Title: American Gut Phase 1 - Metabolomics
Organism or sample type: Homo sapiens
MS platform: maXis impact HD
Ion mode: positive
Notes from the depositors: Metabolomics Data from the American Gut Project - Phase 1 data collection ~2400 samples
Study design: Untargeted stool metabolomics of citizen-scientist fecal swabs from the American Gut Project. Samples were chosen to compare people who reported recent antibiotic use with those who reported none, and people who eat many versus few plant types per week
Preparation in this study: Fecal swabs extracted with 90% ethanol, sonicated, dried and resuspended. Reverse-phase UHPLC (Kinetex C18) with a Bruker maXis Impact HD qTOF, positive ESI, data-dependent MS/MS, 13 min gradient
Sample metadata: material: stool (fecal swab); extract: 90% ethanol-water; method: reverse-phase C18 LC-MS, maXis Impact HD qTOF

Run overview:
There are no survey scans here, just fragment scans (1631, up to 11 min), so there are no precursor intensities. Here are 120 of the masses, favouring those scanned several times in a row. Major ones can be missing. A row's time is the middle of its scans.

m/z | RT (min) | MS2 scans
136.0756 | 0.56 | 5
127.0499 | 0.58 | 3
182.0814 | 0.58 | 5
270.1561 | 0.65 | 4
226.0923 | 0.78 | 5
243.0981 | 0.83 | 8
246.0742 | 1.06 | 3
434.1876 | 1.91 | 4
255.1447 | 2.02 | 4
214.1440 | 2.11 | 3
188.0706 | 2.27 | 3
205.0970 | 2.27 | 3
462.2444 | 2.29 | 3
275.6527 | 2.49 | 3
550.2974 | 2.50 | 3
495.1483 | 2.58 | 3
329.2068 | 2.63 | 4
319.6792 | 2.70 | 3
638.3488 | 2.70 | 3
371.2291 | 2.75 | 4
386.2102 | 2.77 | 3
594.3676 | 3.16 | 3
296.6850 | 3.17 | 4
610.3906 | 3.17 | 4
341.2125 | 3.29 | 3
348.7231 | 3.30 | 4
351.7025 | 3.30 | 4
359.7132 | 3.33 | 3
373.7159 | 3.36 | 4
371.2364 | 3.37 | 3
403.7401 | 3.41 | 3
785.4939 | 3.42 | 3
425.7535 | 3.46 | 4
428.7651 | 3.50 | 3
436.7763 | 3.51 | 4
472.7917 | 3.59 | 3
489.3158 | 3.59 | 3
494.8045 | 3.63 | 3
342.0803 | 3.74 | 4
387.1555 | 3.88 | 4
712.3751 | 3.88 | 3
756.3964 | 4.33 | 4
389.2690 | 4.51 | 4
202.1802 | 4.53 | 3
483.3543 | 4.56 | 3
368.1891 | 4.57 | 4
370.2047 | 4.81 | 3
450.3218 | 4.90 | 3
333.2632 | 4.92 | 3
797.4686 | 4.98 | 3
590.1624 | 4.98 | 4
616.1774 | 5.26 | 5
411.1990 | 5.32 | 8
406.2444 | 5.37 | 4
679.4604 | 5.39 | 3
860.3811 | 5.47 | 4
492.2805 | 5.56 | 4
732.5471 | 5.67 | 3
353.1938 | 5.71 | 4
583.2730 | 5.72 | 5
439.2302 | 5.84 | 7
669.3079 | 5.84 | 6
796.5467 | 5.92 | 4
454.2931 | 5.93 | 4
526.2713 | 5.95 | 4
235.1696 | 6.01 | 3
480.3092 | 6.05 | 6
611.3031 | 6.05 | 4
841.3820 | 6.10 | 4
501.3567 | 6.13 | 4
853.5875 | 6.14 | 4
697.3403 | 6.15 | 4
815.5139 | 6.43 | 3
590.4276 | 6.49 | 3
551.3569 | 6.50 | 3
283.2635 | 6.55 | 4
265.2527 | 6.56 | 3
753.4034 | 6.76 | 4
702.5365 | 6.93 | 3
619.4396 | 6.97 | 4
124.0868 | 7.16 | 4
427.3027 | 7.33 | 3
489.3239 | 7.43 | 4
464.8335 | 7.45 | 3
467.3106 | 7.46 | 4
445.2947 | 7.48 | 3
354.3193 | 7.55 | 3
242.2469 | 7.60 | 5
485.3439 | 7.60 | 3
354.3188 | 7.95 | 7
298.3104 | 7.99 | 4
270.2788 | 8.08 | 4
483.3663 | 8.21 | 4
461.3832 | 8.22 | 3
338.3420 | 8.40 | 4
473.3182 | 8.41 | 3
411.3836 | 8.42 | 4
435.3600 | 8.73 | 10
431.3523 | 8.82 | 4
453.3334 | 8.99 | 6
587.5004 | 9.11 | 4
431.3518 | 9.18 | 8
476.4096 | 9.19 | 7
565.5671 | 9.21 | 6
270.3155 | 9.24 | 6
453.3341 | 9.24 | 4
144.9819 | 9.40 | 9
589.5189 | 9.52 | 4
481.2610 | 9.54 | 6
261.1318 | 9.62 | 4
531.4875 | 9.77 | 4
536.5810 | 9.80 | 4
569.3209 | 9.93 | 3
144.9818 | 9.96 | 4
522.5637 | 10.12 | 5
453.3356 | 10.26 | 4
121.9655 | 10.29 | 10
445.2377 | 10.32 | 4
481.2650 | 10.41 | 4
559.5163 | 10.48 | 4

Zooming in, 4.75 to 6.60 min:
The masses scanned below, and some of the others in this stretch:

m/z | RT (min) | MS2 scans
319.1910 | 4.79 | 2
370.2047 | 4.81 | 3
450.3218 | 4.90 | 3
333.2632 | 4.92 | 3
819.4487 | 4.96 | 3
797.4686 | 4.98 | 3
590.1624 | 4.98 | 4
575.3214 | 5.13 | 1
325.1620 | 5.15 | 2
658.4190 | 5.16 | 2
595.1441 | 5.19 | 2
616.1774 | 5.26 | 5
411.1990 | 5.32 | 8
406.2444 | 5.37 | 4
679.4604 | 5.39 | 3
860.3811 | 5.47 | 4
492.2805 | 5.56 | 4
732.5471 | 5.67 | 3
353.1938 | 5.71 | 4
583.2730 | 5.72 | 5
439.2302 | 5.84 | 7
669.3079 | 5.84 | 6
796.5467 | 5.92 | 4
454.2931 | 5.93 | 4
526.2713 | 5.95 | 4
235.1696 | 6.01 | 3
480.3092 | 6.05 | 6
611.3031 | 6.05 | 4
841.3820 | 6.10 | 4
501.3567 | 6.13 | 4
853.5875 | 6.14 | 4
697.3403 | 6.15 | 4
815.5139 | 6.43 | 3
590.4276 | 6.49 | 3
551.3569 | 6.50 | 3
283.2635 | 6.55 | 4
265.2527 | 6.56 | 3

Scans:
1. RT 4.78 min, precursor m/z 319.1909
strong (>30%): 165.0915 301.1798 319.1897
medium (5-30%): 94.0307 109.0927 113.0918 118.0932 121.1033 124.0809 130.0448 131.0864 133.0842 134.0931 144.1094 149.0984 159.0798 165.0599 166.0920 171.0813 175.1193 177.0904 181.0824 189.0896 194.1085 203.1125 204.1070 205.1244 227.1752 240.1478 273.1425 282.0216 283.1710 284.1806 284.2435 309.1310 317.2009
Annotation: The ion is C19H27O4+. (p = 0.96)

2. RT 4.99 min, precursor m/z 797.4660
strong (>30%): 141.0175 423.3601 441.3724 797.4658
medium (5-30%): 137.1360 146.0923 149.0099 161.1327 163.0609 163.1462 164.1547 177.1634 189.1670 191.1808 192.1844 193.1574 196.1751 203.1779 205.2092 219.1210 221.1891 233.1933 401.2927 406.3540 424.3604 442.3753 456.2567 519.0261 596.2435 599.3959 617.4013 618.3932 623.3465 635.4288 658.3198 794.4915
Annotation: The ion is C42H69O14+. (p = 0.96)

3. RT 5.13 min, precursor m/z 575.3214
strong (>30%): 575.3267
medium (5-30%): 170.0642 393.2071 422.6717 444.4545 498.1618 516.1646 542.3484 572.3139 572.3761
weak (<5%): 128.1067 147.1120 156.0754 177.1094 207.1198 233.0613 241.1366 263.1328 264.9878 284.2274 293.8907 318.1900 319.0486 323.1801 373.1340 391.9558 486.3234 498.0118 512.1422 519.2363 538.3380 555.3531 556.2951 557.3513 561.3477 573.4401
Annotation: By mass alone: 147.1120 C6H15N2O2+.

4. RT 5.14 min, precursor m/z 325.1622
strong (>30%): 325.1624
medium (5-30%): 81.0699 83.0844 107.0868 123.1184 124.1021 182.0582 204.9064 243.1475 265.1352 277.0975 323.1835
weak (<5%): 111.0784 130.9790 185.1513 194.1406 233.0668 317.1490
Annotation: Tentative composition C15H26NaO6+. This scan alone may not settle the call.

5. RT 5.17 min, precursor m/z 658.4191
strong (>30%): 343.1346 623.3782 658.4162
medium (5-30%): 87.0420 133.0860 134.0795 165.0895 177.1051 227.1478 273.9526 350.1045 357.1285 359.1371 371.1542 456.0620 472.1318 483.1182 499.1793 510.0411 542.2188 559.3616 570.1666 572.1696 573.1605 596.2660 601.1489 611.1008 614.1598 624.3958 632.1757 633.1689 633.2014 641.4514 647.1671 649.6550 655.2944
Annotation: Mass differences fit H2O + NH3 to 623.3782. By mass alone: 133.0860 C6H13O3+. Commonly read as 133.0860 (polyethylene glycol unit), though other structures fit.

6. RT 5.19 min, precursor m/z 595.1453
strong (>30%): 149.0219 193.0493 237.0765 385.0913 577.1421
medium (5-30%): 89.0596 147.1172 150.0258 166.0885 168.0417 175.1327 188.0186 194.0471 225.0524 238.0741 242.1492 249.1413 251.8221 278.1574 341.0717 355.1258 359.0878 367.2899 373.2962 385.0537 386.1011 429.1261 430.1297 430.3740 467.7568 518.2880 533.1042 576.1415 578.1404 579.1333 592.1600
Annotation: Tentatively O=C(O)c1ccc(C(=O)OCCOC(=O)c2ccc(C(=O)OCCOC(=O)c3ccc(C(=O)OCCO)cc3)cc2)cc1 (C30H26O13, [M+H]+). (p = 0.56).
Possible structures for C30H26O13 [M+H]+ (probability):
  O=C(O)c1ccc(C(=O)OCCOC(=O)c2ccc(C(=O)OCCOC(=O)c3ccc(C(=O)OCCO)cc3)cc2)cc1 0.56
  none of these 0.44

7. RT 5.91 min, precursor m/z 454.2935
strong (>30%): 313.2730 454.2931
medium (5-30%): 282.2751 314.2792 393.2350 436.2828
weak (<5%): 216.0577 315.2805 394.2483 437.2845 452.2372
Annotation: LPE 16:0, C21H44NO7P, [M+H]+; lysophosphatidylethanolamine by its class-specific fragments.

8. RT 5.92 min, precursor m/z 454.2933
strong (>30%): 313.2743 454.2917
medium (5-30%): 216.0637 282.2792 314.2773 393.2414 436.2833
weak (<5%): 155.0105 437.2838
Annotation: [M+H]+ of LPE 16:0, C21H44NO7P (rule-based lipid annotation).

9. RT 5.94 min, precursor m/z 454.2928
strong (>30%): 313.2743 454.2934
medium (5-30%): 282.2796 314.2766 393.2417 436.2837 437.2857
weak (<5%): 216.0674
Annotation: lysophosphatidylethanolamine; LPE 16:0; C21H44NO7P; [M+H]+. Branching and the place of the chain on the backbone are not determined.

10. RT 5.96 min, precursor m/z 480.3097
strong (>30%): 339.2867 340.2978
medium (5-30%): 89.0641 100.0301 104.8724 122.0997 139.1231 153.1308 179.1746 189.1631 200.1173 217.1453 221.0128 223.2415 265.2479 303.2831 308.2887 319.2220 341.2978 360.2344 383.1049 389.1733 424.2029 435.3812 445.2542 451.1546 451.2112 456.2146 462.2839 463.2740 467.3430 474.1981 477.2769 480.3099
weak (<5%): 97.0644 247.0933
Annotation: Fragments are those of a lysophosphatidylethanolamine. Mass fits LPE 18:1, C23H46NO7P, as [M+H]+. Double-bond position and branching are not determined.

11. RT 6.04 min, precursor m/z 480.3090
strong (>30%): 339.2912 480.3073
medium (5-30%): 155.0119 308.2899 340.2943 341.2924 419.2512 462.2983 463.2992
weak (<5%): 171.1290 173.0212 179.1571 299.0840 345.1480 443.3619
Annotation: Fragments are those of a lysophosphatidylethanolamine. Mass fits LPE 18:1, C23H46NO7P, as [M+H]+.

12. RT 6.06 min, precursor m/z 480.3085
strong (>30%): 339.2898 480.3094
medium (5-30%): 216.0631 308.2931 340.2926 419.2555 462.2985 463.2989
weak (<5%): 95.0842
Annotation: [M+H]+ of LPE 18:1, C23H46NO7P (rule-based lipid annotation).

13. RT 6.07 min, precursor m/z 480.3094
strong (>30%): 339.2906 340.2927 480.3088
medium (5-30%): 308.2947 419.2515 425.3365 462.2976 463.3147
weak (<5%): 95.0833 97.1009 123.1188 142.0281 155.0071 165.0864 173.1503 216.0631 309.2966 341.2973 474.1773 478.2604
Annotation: lysophosphatidylethanolamine; LPE 18:1; C23H46NO7P; [M+H]+.

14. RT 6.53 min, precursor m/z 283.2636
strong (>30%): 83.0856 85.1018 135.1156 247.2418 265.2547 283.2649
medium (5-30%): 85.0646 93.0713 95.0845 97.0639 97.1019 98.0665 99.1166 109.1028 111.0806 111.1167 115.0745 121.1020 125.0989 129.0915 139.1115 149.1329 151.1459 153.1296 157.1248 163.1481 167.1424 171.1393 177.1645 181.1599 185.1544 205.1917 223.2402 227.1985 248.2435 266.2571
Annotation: The ion is C18H35O2+. (p = 1.00)

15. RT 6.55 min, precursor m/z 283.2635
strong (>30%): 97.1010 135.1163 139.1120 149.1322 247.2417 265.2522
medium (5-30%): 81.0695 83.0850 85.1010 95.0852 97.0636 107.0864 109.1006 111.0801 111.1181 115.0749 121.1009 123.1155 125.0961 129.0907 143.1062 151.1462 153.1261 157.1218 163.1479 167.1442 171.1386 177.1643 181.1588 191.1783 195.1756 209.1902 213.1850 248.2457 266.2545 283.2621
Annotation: The ion is C18H35O2+. (p = 1.00)

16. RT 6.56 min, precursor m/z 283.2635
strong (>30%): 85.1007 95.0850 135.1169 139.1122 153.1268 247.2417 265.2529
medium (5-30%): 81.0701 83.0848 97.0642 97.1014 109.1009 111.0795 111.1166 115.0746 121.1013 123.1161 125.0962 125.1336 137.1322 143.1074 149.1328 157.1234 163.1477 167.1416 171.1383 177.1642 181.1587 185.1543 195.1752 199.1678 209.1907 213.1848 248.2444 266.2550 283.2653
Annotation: The ion is C18H35O2+. (p = 1.00)

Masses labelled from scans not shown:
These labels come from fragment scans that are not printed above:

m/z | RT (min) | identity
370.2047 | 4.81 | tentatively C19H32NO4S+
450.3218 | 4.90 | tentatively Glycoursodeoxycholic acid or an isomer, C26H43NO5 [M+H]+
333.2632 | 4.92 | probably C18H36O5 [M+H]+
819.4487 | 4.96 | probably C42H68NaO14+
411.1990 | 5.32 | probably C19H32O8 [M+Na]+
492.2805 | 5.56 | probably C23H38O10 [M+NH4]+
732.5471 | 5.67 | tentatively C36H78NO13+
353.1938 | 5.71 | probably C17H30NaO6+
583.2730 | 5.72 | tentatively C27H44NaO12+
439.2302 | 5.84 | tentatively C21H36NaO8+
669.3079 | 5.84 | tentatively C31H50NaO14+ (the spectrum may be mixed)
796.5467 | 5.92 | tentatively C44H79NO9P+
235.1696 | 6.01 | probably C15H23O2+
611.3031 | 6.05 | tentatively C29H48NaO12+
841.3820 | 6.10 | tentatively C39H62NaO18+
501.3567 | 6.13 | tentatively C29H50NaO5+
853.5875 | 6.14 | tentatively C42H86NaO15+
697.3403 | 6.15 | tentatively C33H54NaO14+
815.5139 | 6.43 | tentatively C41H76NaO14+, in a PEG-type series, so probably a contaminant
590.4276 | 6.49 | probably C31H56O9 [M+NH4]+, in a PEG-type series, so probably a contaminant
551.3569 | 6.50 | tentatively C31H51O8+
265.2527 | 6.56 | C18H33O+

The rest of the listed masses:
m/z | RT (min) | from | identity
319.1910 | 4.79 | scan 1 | C19H27O4+
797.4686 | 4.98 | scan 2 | C42H69O14+
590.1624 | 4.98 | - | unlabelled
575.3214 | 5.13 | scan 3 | unlabelled
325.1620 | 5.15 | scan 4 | tentatively C15H26NaO6+
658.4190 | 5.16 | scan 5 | unlabelled
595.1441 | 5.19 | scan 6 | tentatively O=C(O)c1ccc(C(=O)OCCOC(=O)c2ccc(C(=O)OCCOC(=O)c3ccc(C(=O)OCCO)cc3)cc2)cc1, C30H26O13 [M+H]+, usually a lab contaminant
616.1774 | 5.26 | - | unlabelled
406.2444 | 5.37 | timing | probably [M+NH4]+ of the molecule that gives 411.1990 (C19H32O8)
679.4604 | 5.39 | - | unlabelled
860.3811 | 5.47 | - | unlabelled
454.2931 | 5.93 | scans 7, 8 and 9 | LPE 16:0, C21H44NO7P [M+H]+
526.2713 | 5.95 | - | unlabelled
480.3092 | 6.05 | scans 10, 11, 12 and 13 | LPE 18:1, C23H46NO7P [M+H]+
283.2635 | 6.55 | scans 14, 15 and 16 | C18H35O2+

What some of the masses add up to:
- At 5.32 min, 2 masses probably come from one molecule, C19H32O8: 411.1990 [M+Na]+ and 406.2444 [M+NH4]+.